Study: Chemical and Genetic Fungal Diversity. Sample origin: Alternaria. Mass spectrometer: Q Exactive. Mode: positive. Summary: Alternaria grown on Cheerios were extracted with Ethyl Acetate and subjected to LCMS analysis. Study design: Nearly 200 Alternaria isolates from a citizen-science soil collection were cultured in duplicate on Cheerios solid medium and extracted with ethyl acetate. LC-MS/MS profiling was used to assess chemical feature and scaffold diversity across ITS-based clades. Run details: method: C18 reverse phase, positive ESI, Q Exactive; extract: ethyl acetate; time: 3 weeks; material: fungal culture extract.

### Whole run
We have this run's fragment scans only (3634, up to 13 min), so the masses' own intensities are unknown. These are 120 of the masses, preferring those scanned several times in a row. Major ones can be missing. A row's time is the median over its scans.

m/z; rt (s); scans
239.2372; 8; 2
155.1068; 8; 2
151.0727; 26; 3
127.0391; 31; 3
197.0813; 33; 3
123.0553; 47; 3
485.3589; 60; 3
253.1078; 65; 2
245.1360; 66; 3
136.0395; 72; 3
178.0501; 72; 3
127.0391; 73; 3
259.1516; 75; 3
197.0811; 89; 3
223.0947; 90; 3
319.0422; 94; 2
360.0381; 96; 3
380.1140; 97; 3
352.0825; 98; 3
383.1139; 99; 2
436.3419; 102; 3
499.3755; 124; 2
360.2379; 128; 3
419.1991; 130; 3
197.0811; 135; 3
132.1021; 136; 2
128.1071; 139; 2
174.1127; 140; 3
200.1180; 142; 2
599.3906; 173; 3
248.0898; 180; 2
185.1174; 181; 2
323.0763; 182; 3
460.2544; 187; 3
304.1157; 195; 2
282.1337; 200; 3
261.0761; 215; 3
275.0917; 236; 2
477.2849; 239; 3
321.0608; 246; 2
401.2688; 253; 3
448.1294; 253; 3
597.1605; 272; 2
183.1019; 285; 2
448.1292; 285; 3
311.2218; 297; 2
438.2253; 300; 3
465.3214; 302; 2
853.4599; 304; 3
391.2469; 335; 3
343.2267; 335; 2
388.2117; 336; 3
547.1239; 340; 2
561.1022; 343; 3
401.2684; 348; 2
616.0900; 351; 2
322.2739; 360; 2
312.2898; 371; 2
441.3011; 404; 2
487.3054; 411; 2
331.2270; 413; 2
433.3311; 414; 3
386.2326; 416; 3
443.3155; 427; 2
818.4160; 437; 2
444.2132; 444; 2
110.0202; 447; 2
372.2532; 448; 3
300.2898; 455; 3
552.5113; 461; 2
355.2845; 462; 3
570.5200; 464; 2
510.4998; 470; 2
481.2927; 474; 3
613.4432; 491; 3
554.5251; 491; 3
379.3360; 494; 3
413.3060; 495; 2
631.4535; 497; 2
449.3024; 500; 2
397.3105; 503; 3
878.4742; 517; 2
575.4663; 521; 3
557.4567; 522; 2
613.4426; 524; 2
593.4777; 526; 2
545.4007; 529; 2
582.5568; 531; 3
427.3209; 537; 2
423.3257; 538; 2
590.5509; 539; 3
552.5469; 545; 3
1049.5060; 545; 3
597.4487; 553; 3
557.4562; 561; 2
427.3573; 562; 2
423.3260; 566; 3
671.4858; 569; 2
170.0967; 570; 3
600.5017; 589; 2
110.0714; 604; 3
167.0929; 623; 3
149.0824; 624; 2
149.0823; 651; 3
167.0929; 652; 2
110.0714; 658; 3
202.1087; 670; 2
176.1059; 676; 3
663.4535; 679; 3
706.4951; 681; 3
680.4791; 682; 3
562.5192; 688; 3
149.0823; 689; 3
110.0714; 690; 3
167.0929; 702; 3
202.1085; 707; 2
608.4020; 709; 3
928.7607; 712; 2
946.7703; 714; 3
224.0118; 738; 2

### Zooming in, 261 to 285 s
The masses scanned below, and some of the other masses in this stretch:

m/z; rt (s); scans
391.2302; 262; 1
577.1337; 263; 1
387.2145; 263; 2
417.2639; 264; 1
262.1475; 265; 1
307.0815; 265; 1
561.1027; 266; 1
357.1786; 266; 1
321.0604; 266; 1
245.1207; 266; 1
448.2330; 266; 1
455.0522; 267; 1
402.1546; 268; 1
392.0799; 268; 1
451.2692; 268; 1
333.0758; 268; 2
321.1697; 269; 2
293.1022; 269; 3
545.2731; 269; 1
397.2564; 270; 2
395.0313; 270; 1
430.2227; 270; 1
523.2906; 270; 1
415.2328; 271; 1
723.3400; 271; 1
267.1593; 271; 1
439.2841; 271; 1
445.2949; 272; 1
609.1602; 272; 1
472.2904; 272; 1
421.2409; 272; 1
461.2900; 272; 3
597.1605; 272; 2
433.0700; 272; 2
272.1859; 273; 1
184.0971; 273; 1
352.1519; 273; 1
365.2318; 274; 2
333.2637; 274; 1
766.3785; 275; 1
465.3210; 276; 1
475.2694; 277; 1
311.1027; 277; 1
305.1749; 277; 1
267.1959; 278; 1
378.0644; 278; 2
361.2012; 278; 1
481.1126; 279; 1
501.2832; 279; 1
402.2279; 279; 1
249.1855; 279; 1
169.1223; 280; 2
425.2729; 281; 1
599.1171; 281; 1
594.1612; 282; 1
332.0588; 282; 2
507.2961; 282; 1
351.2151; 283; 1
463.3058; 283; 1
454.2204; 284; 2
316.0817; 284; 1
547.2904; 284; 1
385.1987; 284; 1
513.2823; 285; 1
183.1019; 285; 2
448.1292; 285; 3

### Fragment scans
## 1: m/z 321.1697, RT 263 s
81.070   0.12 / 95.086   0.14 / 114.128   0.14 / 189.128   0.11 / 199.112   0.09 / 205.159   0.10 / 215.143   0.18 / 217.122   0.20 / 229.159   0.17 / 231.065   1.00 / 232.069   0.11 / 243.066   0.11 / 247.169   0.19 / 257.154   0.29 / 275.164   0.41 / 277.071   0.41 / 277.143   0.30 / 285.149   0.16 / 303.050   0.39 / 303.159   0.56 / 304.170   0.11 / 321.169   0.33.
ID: C18H25O5+; most likely C18H24O5 as [M+H]+. No structure assigned.
Assigned peaks:
- m/z 81.070 C6H9+
- m/z 95.086 C7H11+
- m/z 189.128 C13H17O+
- m/z 199.112 C14H15O+
- m/z 205.159 C14H21O+
- m/z 215.143 C15H19O+
- m/z 217.122 C14H17O2+
- m/z 229.159 C16H21O+ (C2H4O4 lost)
- m/z 247.169 C16H23O2+ (C2H2O3 lost)
- m/z 257.154 C17H21O2+ (CH2O2 + H2O lost)
- m/z 275.164 C17H23O3+ (CH2O2 lost)
- m/z 277.143 C16H21O4+ (C2H4O lost)
- m/z 285.149 C18H21O3+ (2 H2O lost)
- m/z 303.159 C18H23O4+ (H2O lost)
- m/z 321.169 C18H25O5+ (precursor)

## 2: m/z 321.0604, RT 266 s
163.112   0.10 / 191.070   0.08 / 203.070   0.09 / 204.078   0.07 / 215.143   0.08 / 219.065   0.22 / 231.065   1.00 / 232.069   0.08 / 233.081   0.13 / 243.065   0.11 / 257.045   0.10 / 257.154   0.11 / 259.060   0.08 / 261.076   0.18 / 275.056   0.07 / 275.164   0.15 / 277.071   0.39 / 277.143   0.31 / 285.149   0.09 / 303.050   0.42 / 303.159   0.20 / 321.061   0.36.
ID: [M+H]+ of C15H12O8; a weak lead is alternarian acid, COc1cc(O)c(C(=O)O)c(-c2c(C)cc(C(=O)O)oc2=O)c1 or something close to it.
Chance of each structure for C15H12O8 [M+H]+:
- alternarian acid, COc1cc(O)c(C(=O)O)c(-c2c(C)cc(C(=O)O)oc2=O)c1: 0.09
- Alternatain B, COc1cc(O)c(C(=O)O)c(-c2cc(=O)oc(C(=O)O)c2C)c1: 0.05
- not listed: 0.86
Assigned peaks:
- m/z 191.070 C11H11O3+
- m/z 203.070 C12H11O3+
- m/z 219.065 C12H11O4+
- m/z 231.065 C13H11O4+ (C2H2O4 lost)
- m/z 233.081 C13H13O4+ (C2O4 lost)
- m/z 243.065 C14H11O4+ (CH2O4 lost)
- m/z 257.045 C14H9O5+ (CH2O2 + H2O lost)
- m/z 259.060 C14H11O5+ (CH2O3 lost)
- m/z 275.056 C14H11O6+ (CH2O2 lost)
- m/z 277.071 C14H13O6+ (CO2 lost)
- m/z 303.050 C15H11O7+ (H2O lost)
- m/z 321.061 C15H13O8+ (precursor)

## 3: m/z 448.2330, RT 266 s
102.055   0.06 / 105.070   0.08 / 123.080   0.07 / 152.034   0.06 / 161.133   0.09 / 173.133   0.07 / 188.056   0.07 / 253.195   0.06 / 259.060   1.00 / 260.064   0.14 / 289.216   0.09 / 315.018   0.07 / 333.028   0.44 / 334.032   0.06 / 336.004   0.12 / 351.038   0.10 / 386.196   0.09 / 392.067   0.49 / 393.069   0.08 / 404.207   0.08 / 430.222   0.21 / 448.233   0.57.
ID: Composition C24H34NO7+; not identified further. This ion alone may not settle the call.

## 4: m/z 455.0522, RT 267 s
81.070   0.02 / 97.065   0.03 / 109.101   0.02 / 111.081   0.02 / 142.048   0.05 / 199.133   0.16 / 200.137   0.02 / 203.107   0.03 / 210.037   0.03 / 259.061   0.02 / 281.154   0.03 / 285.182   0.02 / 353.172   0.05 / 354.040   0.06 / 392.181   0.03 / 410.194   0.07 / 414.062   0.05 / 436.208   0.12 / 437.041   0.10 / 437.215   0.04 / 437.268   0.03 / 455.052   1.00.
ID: Tentative composition C19H16N2NaO8S+. This ion alone may not settle the call.

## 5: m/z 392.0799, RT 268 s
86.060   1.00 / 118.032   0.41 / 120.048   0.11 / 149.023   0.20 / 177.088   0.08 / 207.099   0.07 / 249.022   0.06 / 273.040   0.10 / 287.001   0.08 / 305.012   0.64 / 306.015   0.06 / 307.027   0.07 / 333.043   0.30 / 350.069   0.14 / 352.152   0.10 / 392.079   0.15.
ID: C18H18NO7S+; most likely C18H17NO7S as [M+H]+. No structure assigned.
Assigned peaks:
- m/z 86.060 C4H8NO+
- m/z 118.032 C4H8NOS+
- m/z 120.048 C4H10NOS+
- m/z 149.023 C8H5O3+
- m/z 249.022 C12H9O4S+
- m/z 273.040 C14H9O6+
- m/z 305.012 C14H9O6S+ (C4H9NO lost)
- m/z 307.027 C14H11O6S+ (C4H7NO lost)
- m/z 333.043 C16H13O6S+ (C2H5NO lost)
- m/z 350.069 C16H16NO6S+ (C2H2O lost)
- m/z 392.079 C18H18NO7S+ (precursor)

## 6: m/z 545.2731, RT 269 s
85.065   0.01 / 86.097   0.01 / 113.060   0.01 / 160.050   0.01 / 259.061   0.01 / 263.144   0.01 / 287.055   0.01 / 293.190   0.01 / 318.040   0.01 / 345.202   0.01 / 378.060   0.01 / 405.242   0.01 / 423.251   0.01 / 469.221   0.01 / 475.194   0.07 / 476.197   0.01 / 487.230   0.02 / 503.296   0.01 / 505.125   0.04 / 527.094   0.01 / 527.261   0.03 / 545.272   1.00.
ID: C28H42NaO9+; most likely C28H42O9 as [M+Na]+. No structure assigned.
Assigned peaks:
- m/z 85.065 C5H9O+
- m/z 113.060 C6H9O2+
- m/z 259.061 C14H11O5+
- m/z 263.144 C19H19O+
- m/z 287.055 C15H11O6+
- m/z 293.190 C21H25O+
- m/z 405.242 C27H33O3+
- m/z 423.251 C25H36NaO4+
- m/z 469.221 C25H34NaO7+ (C3H8O2 lost)
- m/z 475.194 C23H32NaO9+ (C5H10 lost)
- m/z 487.230 C25H36NaO8+ (C3H6O lost)
- m/z 527.261 C28H40NaO8+ (H2O lost)
- m/z 545.272 C28H42NaO9+ (precursor)

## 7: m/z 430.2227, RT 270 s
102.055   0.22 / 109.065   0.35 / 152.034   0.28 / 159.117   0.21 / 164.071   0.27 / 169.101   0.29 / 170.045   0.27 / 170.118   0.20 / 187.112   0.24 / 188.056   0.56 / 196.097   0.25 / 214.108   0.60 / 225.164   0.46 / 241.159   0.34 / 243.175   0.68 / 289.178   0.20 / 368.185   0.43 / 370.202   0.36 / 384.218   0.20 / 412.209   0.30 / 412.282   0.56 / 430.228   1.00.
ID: Precursor loses CH2O2 to 384.218, C2H4O2 to 370.202. Small ions: 170.118 C9H16NO2+, 170.045 C7H8NO4+, 169.101 C13H13+, 159.117 C12H15+, 109.065 C7H9O+, 102.055 C4H8NO2+.

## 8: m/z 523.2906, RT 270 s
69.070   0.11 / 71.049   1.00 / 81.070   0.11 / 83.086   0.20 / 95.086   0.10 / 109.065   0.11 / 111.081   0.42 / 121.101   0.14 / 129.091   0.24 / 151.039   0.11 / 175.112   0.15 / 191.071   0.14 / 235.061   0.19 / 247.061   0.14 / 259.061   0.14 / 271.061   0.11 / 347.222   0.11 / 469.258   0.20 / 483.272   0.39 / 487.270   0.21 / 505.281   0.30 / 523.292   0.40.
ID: Comes out with scan 6, and the two masses fit one molecule, C28H42O9, as [M+Na]+ there and [M+H]+ here. So this ion is probably C28H43O9+.
Assigned peaks:
- m/z 69.070 C5H9+
- m/z 71.049 C4H7O+
- m/z 81.070 C6H9+
- m/z 83.086 C6H11+
- m/z 95.086 C7H11+
- m/z 109.065 C7H9O+
- m/z 111.081 C7H11O+
- m/z 129.091 C7H13O2+
- m/z 151.039 C8H7O3+
- m/z 175.112 C12H15O+
- m/z 191.071 C11H11O3+
- m/z 235.061 C12H11O5+
- m/z 247.061 C13H11O5+
- m/z 259.061 C14H11O5+
- m/z 271.061 C15H11O5+
- m/z 347.222 C21H31O4+
- m/z 469.258 C28H37O6+ (3 H2O lost)
- m/z 487.270 C28H39O7+ (2 H2O lost)
- m/z 505.281 C28H41O8+ (H2O lost)
- m/z 523.292 C28H43O9+ (precursor)

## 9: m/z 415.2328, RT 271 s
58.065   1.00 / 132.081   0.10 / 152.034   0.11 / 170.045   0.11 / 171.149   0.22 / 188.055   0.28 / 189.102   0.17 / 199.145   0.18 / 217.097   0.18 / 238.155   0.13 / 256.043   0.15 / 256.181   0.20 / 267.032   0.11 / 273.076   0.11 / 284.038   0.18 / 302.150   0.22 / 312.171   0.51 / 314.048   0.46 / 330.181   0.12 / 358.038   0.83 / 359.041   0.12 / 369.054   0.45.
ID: [M+H]+ of C22H30N4O4; probably Tentoxin, CC(C)CC1NC(=O)C(C)N(C)C(=O)CNC(=O)C(=Cc2ccccc2)N(C)C1=O or a near isomer. This scan alone may not settle the call.
Chance of each structure for C22H30N4O4 [M+H]+:
- Tentoxin, CC(C)CC1NC(=O)C(C)N(C)C(=O)CNC(=O)C(=Cc2ccccc2)N(C)C1=O: 0.19
- not listed: 0.81
Assigned peaks:
- m/z 58.065 C3H8N+
- m/z 132.081 C9H10N+
- m/z 152.034 C7H6NO3+
- m/z 170.045 C7H8NO4+
- m/z 171.149 C9H19N2O+
- m/z 189.102 C11H13N2O+
- m/z 199.145 C10H19N2O2+
- m/z 217.097 C12H13N2O2+
- m/z 238.155 C12H20N3O2+
- m/z 256.181 C16H22N3+
- m/z 302.150 C16H20N3O3+
- m/z 312.171 C18H22N3O2+
- m/z 330.181 C18H24N3O3+ (C4H7NO lost)

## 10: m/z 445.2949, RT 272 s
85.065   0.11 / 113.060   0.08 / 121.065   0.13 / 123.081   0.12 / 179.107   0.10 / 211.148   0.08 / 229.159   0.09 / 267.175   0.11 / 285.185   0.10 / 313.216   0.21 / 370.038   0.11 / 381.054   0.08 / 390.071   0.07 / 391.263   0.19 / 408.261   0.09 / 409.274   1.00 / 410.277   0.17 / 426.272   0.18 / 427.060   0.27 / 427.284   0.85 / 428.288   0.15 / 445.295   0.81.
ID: Composition C27H41O5+; not identified further.
Assigned peaks:
- m/z 85.065 C5H9O+
- m/z 113.060 C6H9O2+
- m/z 121.065 C8H9O+
- m/z 123.081 C8H11O+
- m/z 179.107 C11H15O2+
- m/z 211.148 C16H19+
- m/z 229.159 C16H21O+
- m/z 267.175 C19H23O+
- m/z 285.185 C19H25O2+
- m/z 313.216 C21H29O2+
- m/z 391.263 C27H35O2+ (3 H2O lost)
- m/z 409.274 C27H37O3+ (2 H2O lost)
- m/z 427.284 C27H39O4+ (H2O lost)
- m/z 445.295 C27H41O5+ (precursor)

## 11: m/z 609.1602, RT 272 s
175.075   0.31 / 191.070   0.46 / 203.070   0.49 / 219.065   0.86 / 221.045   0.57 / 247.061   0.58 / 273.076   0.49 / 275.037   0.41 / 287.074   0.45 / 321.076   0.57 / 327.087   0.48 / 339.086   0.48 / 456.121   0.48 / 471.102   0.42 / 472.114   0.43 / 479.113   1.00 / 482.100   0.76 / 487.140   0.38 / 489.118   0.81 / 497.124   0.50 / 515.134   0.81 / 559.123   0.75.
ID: Tentative composition C31H29O13+.
Assigned peaks:
- m/z 175.075 C11H11O2+
- m/z 191.070 C11H11O3+
- m/z 203.070 C12H11O3+
- m/z 219.065 C12H11O4+
- m/z 221.045 C11H9O5+
- m/z 247.061 C13H11O5+
- m/z 273.076 C15H13O5+
- m/z 321.076 C19H13O5+
- m/z 327.087 C18H15O6+
- m/z 339.086 C19H15O6+
- m/z 456.121 C27H20O7+•
- m/z 479.113 C29H19O7+
- m/z 482.100 C28H18O8+•
- m/z 487.140 C28H23O8+
- m/z 489.118 C27H21O9+
- m/z 497.124 C29H21O8+
- m/z 515.134 C29H23O9+ (C2H6O4 lost)
- m/z 559.123 C30H23O11+

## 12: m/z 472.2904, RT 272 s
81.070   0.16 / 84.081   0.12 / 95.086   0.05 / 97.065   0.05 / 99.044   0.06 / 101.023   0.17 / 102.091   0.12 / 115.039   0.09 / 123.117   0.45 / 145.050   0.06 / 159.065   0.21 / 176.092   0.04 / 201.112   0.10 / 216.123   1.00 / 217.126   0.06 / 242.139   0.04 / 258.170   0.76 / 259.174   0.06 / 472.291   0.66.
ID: Tentative composition C24H42NO8+. This scan alone may not settle the call.
Assigned peaks:
- m/z 81.070 C6H9+
- m/z 84.081 C5H10N+
- m/z 95.086 C7H11+
- m/z 97.065 C6H9O+
- m/z 99.044 C5H7O2+
- m/z 101.023 C4H5O3+
- m/z 102.091 C5H12NO+
- m/z 115.039 C5H7O3+
- m/z 123.117 C9H15+
- m/z 145.050 C6H9O4+
- m/z 159.065 C7H11O4+
- m/z 176.092 C7H14NO4+
- m/z 201.112 C10H17O4+
- m/z 216.123 C10H18NO4+
- m/z 242.139 C12H20NO4+
- m/z 258.170 C13H24NO4+
- m/z 472.291 C24H42NO8+ (precursor)

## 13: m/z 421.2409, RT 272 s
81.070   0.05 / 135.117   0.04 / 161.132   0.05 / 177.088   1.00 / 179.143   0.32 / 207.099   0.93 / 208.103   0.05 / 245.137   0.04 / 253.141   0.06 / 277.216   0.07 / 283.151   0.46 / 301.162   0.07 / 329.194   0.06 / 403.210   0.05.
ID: [M+H]+ of C16H32N6O7; a weak lead is COCOCN(COC)c1nc(N(COC)COC)nc(N(COC)COC)n1 or something close to it. Class: Organonitrogen compounds.
Chance of each structure for C16H32N6O7 [M+H]+:
- COCOCN(COC)c1nc(N(COC)COC)nc(N(COC)COC)n1: 0.35
- not listed: 0.65
Assigned peaks:
- m/z 81.070 C6H9+
- m/z 135.117 C10H15+
- m/z 161.132 C12H17+
- m/z 177.088 C7H9N6+
- m/z 179.143 C12H19O+
- m/z 207.099 C8H11N6O+
- m/z 245.137 C8H17N6O3+
- m/z 301.162 C11H21N6O4+
- m/z 329.194 C13H25N6O4+ (C3H8O3 lost)

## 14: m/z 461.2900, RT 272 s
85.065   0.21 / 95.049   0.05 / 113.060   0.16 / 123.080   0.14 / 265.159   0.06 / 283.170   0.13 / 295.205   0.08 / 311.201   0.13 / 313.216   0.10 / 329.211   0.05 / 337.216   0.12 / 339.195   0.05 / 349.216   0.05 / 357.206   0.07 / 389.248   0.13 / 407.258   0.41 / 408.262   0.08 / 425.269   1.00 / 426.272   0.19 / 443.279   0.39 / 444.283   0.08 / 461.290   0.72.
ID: C27H41O6+; most likely C27H40O6 as [M+H]+. No structure assigned.
Assigned peaks:
- m/z 85.065 C5H9O+
- m/z 95.049 C6H7O+
- m/z 113.060 C6H9O2+
- m/z 123.080 C8H11O+
- m/z 283.170 C19H23O2+
- m/z 295.205 C21H27O+
- m/z 311.201 C21H27O2+
- m/z 313.216 C21H29O2+
- m/z 329.211 C21H29O3+
- m/z 349.216 C24H29O2+
- m/z 357.206 C22H29O4+
- m/z 389.248 C27H33O2+
- m/z 407.258 C27H35O3+ (3 H2O lost)
- m/z 425.269 C27H37O4+ (2 H2O lost)
- m/z 443.279 C27H39O5+ (H2O lost)
- m/z 461.290 C27H41O6+ (precursor)

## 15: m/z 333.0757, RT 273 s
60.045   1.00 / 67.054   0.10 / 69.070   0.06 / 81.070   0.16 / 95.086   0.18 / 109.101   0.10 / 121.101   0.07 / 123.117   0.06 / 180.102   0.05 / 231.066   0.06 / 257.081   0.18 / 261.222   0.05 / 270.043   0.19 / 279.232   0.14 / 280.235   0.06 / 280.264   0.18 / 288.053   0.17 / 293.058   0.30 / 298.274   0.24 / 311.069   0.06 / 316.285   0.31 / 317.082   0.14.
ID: Composition C20H13O5+; not identified further. This scan alone may not settle the call. Some main peaks are unassigned, so the spectrum may be mixed.

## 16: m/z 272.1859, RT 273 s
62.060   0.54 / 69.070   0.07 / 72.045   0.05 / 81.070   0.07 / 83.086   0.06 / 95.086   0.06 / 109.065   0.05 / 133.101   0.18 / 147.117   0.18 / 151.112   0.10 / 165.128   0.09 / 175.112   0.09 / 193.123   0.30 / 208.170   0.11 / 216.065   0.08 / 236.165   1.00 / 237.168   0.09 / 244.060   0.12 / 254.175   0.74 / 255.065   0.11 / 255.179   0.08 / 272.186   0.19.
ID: Tentatively the lipid NAE 12:2;O2 (C14H25NO4, [M+H]+).
Assigned peaks:
- m/z 62.060 C2H8NO+
- m/z 69.070 C5H9+
- m/z 72.045 C3H6NO+
- m/z 81.070 C6H9+
- m/z 83.086 C6H11+
- m/z 95.086 C7H11+
- m/z 109.065 C7H9O+
- m/z 133.101 C10H13+
- m/z 147.117 C11H15+
- m/z 151.112 C10H15O+
- m/z 165.128 C11H17O+
- m/z 175.112 C12H15O+
- m/z 193.123 C12H17O2+
- m/z 208.170 C13H22NO+ (CH2O2 + H2O lost)
- m/z 236.165 C14H22NO2+ (2 H2O lost)
- m/z 254.175 C14H24NO3+ (H2O lost)
- m/z 272.186 C14H26NO4+ (precursor)

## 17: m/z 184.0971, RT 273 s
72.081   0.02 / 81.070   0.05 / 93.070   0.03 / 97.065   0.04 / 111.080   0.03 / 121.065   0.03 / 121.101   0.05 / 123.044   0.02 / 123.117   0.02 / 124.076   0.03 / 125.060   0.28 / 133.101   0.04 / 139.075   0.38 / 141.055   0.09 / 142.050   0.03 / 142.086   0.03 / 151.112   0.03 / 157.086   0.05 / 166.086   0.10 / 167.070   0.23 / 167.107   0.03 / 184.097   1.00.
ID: C9H14NO3+; most likely C9H13NO3 as [M+H]+. No structure assigned.
Chance of each structure for C9H13NO3 [M+H]+:
- 3-Aipta, CC(=O)C1=C(O)C(C(C)C)NC1=O: 0.15
- not listed: 0.85
Assigned peaks:
- m/z 72.081 C4H10N+
- m/z 81.070 C6H9+
- m/z 93.070 C7H9+ (C2H5NO3 lost)
- m/z 97.065 C6H9O+ (C3H5NO2 lost)
- m/z 111.080 C7H11O+ (C2H3NO2 lost)
- m/z 121.065 C8H9O+ (CH5NO2 lost)
- m/z 123.044 C7H7O2+ (C2H7NO lost)
- m/z 124.076 C7H10NO+ (C2H4O2 lost)
- m/z 125.060 C7H9O2+ (C2H5NO lost)
- m/z 139.075 C8H11O2+ (CH3NO lost)
- m/z 141.055 C7H9O3+ (C2H5N lost)
- m/z 142.050 C6H8NO3+ (C3H6 lost)
- m/z 142.086 C7H12NO2+ (C2H2O lost)
- m/z 157.086 C8H13O3+ (HCN lost)
- m/z 166.086 C9H12NO2+ (H2O lost)
- m/z 167.070 C9H11O3+ (NH3 lost)
- m/z 184.097 C9H14NO3+ (precursor)

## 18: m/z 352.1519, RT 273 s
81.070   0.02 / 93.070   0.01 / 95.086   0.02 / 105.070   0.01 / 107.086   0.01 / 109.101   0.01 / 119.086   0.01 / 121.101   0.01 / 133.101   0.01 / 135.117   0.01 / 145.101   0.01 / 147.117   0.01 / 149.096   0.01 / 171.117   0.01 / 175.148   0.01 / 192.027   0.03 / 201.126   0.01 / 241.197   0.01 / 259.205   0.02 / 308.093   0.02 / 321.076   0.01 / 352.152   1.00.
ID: C19H23NNaO4+; most likely C19H23NO4 as [M+Na]+. No structure assigned. This ion alone may not settle the call.
Assigned peaks:
- m/z 81.070 C6H9+
- m/z 93.070 C7H9+
- m/z 95.086 C7H11+
- m/z 105.070 C8H9+
- m/z 107.086 C8H11+
- m/z 109.101 C8H13+
- m/z 119.086 C9H11+
- m/z 133.101 C10H13+
- m/z 135.117 C10H15+
- m/z 145.101 C11H13+
- m/z 147.117 C11H15+
- m/z 149.096 C10H13O+
- m/z 171.117 C13H15+
- m/z 175.148 C13H19+
- m/z 192.027 C7H7NNaO4+
- m/z 201.126 C12H18NaO+
- m/z 352.152 C19H23NNaO4+ (precursor)

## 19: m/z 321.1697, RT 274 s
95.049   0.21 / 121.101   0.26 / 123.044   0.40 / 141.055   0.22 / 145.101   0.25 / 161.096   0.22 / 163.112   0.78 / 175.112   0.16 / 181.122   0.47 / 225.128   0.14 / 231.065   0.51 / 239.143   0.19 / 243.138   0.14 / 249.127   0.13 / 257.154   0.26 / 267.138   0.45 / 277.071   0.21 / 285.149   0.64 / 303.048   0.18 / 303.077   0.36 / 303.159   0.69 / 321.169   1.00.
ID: C18H25O5+; most likely C18H24O5 as [M+H]+. No structure assigned.
Chance of each structure for C18H24O5 [M+H]+:
- CC12CCC3C(CCC4(O)C(O)C(=O)C=CC34O)C1CCC2=O: 0.04
- Tricycloalternarene L, CC(CCC(=O)O)C1=CCC2(C)OC3=C(CC12)C(=O)CCC3O: 0.03
- Tricycloalternarene a, CC(CCC(=O)O)C1=CCC2(C)OC3=C(CC12)C(=O)C(O)CC3: 0.03
- not listed: 0.90
Assigned peaks:
- m/z 95.049 C6H7O+
- m/z 123.044 C7H7O2+
- m/z 141.055 C7H9O3+
- m/z 145.101 C11H13+
- m/z 161.096 C11H13O+
- m/z 163.112 C11H15O+
- m/z 175.112 C12H15O+
- m/z 181.122 C11H17O2+
- m/z 225.128 C16H17O+
- m/z 239.143 C17H19O+
- m/z 243.138 C16H19O2+ (C2H6O3 lost)
- m/z 249.127 C18H17O+
- m/z 257.154 C17H21O2+ (CH2O2 + H2O lost)
- m/z 267.138 C18H19O2+ (3 H2O lost)
- m/z 285.149 C18H21O3+ (2 H2O lost)
- m/z 303.159 C18H23O4+ (H2O lost)
- m/z 321.169 C18H25O5+ (precursor)

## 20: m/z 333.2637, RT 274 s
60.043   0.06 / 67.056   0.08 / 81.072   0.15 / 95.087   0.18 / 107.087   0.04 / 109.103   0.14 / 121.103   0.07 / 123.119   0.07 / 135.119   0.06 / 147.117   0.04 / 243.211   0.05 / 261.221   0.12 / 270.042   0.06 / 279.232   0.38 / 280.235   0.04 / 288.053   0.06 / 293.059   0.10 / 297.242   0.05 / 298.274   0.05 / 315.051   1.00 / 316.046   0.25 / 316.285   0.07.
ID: Tentative composition C18H37O5+. This scan alone may not settle the call. Some main peaks are unassigned, so the spectrum may be mixed.

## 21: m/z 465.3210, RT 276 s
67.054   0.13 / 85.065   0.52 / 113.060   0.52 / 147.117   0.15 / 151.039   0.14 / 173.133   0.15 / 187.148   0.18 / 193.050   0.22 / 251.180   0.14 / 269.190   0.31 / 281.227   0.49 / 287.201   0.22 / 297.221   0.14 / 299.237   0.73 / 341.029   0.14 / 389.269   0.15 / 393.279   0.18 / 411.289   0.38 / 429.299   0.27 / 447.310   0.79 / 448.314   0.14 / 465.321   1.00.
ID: Composition C27H45O6+; not identified further.
Assigned peaks:
- m/z 67.054 C5H7+
- m/z 85.065 C5H9O+
- m/z 113.060 C6H9O2+
- m/z 147.117 C11H15+
- m/z 151.039 C8H7O3+
- m/z 173.133 C13H17+
- m/z 187.148 C14H19+
- m/z 193.050 C10H9O4+
- m/z 251.180 C19H23+
- m/z 287.201 C19H27O2+
- m/z 299.237 C21H31O+
- m/z 389.269 C24H37O4+ (C3H8O2 lost)
- m/z 393.279 C27H37O2+
- m/z 411.289 C27H39O3+ (3 H2O lost)
- m/z 429.299 C27H41O4+ (2 H2O lost)
- m/z 447.310 C27H43O5+ (H2O lost)
- m/z 465.321 C27H45O6+ (precursor)

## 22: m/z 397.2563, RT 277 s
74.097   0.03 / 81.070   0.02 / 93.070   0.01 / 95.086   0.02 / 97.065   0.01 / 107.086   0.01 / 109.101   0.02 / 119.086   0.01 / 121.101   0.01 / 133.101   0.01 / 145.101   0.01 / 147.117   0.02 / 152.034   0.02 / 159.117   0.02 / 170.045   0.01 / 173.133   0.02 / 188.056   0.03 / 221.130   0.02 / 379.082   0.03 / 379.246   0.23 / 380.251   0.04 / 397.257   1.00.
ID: C20H38NaO6+; most likely C20H38O6 as [M+Na]+. No structure assigned. Class: Prenol lipids.
Assigned peaks:
- m/z 81.070 C6H9+
- m/z 93.070 C7H9+
- m/z 95.086 C7H11+
- m/z 97.065 C6H9O+
- m/z 107.086 C8H11+
- m/z 109.101 C8H13+
- m/z 119.086 C9H11+
- m/z 133.101 C10H13+
- m/z 145.101 C11H13+
- m/z 147.117 C11H15+
- m/z 159.117 C12H15+
- m/z 173.133 C13H17+
- m/z 379.246 C20H36NaO5+ (H2O lost)
- m/z 397.257 C20H38NaO6+ (precursor)

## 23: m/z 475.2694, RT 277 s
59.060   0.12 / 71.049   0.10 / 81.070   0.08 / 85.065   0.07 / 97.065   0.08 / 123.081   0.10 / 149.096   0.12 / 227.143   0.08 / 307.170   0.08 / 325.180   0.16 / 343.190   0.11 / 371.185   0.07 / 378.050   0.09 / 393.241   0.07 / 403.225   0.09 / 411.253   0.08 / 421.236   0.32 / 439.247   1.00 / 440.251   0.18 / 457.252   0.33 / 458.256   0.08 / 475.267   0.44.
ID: Composition C27H39O7+; not identified further.

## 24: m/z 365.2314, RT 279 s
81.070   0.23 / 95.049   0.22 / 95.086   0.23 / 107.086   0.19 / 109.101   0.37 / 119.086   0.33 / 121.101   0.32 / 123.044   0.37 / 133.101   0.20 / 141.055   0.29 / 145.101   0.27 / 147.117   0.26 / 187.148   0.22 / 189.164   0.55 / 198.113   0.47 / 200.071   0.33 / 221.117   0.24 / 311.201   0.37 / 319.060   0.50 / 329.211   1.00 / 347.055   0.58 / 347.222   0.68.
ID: C21H33O5+; most likely C21H32O5 as [M+H]+. No structure assigned.
Assigned peaks:
- m/z 81.070 C6H9+
- m/z 95.049 C6H7O+
- m/z 95.086 C7H11+
- m/z 107.086 C8H11+
- m/z 109.101 C8H13+
- m/z 119.086 C9H11+
- m/z 123.044 C7H7O2+
- m/z 133.101 C10H13+
- m/z 141.055 C7H9O3+
- m/z 145.101 C11H13+
- m/z 147.117 C11H15+
- m/z 187.148 C14H19+
- m/z 189.164 C14H21+
- m/z 221.117 C13H17O3+
- m/z 311.201 C21H27O2+ (3 H2O lost)
- m/z 329.211 C21H29O3+ (2 H2O lost)
- m/z 347.222 C21H31O4+ (H2O lost)

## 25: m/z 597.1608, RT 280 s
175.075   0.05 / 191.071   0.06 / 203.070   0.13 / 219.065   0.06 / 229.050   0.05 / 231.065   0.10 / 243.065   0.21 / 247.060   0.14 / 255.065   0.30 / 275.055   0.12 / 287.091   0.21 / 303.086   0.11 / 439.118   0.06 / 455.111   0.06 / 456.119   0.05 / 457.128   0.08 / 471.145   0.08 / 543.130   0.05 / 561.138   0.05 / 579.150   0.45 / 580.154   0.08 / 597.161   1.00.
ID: Composition C30H29O13+; not identified further.
Assigned peaks:
- m/z 175.075 C11H11O2+
- m/z 191.071 C11H11O3+
- m/z 203.070 C12H11O3+
- m/z 219.065 C12H11O4+
- m/z 229.050 C13H9O4+
- m/z 231.065 C13H11O4+
- m/z 243.065 C14H11O4+
- m/z 247.060 C13H11O5+
- m/z 255.065 C15H11O4+
- m/z 275.055 C14H11O6+
- m/z 287.091 C16H15O5+
- m/z 303.086 C16H15O6+
- m/z 439.118 C27H19O6+
- m/z 456.119 C27H20O7+•
- m/z 457.128 C27H21O7+
- m/z 471.145 C28H23O7+
- m/z 543.130 C30H23O10+ (3 H2O lost)
- m/z 579.150 C30H27O12+ (H2O lost)
- m/z 597.161 C30H29O13+ (precursor)

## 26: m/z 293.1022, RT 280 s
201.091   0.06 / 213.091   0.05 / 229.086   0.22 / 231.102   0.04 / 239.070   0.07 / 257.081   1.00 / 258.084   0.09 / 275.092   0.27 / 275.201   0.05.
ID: Formula C15H16O6, ion [M+H]+. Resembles Altenuene (COc1cc(O)c2c(c1)C1=CC(O)C(O)CC1(C)OC2=O) but not peak for peak; possibly an isomer.
Assigned peaks:
- m/z 201.091 C13H13O2+ (C2H4O4 lost)
- m/z 213.091 C14H13O2+ (CH4O4 lost)
- m/z 229.086 C14H13O3+ (CH2O2 + H2O lost)
- m/z 231.102 C14H15O3+ (CH2O3 lost)
- m/z 239.070 C15H11O3+ (3 H2O lost)
- m/z 257.081 C15H13O4+ (2 H2O lost)
- m/z 275.092 C15H15O5+ (H2O lost)

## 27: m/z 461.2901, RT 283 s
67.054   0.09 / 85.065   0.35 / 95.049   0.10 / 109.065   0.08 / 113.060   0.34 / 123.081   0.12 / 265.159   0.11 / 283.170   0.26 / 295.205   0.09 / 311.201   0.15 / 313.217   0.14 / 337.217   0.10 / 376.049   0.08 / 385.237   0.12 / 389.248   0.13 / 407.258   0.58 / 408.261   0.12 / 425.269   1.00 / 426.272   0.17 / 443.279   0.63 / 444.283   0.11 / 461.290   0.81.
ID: Composition C27H41O6+; not identified further.
Assigned peaks:
- m/z 67.054 C5H7+
- m/z 85.065 C5H9O+
- m/z 95.049 C6H7O+
- m/z 109.065 C7H9O+
- m/z 113.060 C6H9O2+
- m/z 123.081 C8H11O+
- m/z 283.170 C19H23O2+
- m/z 295.205 C21H27O+
- m/z 311.201 C21H27O2+
- m/z 313.217 C21H29O2+
- m/z 385.237 C24H33O4+ (C3H8O2 lost)
- m/z 389.248 C27H33O2+
- m/z 407.258 C27H35O3+ (3 H2O lost)
- m/z 425.269 C27H37O4+ (2 H2O lost)
- m/z 443.279 C27H39O5+ (H2O lost)
- m/z 461.290 C27H41O6+ (precursor)

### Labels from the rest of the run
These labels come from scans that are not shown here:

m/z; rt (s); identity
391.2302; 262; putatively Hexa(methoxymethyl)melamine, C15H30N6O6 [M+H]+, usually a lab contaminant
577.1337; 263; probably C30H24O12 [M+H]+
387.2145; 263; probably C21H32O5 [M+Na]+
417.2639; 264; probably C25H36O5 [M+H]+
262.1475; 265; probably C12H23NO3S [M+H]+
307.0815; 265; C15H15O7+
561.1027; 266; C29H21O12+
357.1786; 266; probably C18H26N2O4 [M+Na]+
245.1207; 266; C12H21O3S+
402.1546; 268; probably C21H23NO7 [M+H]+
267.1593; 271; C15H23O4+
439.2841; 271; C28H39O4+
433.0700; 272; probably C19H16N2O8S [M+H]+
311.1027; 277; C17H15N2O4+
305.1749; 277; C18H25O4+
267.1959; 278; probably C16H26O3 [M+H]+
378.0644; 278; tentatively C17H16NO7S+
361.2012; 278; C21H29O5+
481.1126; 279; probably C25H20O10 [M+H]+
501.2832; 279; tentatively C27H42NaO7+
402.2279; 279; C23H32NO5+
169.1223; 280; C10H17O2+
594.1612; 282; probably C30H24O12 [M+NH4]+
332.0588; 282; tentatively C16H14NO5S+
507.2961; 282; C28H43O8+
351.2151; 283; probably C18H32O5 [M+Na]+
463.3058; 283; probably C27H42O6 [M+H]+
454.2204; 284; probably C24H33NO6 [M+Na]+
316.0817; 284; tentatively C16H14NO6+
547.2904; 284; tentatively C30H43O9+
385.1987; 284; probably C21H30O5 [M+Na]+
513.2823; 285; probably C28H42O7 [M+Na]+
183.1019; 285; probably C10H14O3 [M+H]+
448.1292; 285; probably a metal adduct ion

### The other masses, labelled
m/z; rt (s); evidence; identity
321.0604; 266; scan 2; tentatively alternarian acid or an isomer, C15H12O8 [M+H]+
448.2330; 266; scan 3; probably C24H34NO7+
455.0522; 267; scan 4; tentatively C19H16N2NaO8S+
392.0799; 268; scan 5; probably C18H17NO7S [M+H]+
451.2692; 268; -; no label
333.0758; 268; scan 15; probably C20H13O5+ (the spectrum may be mixed)
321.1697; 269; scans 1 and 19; probably C18H24O5 [M+H]+
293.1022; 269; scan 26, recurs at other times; tentatively Altenuene or an isomer, C15H16O6 [M+H]+ (perhaps background, or a peak's tail)
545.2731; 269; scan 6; probably C28H42O9 [M+Na]+
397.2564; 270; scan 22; probably C20H38O6 [M+Na]+
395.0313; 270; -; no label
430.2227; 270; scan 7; no label
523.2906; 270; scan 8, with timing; probably [M+H]+ of the molecule that gives 545.2731 (C28H42O9)
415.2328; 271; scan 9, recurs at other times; likely Tentoxin or an isomer, C22H30N4O4 [M+H]+ (perhaps background, or a peak's tail)
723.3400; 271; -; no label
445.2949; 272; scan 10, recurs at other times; C27H41O5+ (perhaps background, or a peak's tail)
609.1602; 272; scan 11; tentatively C31H29O13+
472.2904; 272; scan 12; tentatively C24H42NO8+
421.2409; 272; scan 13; tentatively COCOCN(COC)c1nc(N(COC)COC)nc(N(COC)COC)n1 or an isomer, C16H32N6O7 [M+H]+, usually a lab contaminant
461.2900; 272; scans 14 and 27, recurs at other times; probably C27H40O6 [M+H]+ (perhaps background, or a peak's tail)
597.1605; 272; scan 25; C30H29O13+
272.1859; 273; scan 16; tentatively NAE 12:2;O2, C14H25NO4 [M+H]+
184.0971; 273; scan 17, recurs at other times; probably C9H13NO3 [M+H]+ (perhaps background, or a peak's tail)
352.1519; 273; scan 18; probably C19H23NO4 [M+Na]+
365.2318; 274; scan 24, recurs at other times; probably C21H32O5 [M+H]+ (perhaps background, or a peak's tail)
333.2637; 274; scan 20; tentatively C18H37O5+ (the spectrum may be mixed)
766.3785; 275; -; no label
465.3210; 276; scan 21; C27H45O6+
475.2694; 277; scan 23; probably C27H39O7+
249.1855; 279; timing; probably [M+H-H2O]+ of the molecule that gives 267.1959 (C16H26O3)
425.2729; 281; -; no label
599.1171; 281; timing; probably [M+Na]+ of the molecule that gives 594.1612 (C30H24O12)

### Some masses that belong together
- At 269 s, 2 masses probably come from one molecule, C28H42O9: 545.2731 [M+Na]+ and 523.2906 [M+H]+.
- At 278 s, 2 masses probably come from one molecule, C16H26O3: 267.1959 [M+H]+ and 249.1855 [M+H-H2O]+.
- At 282 s, 2 masses probably come from one molecule, C30H24O12: 594.1612 [M+NH4]+ and 599.1171 [M+Na]+.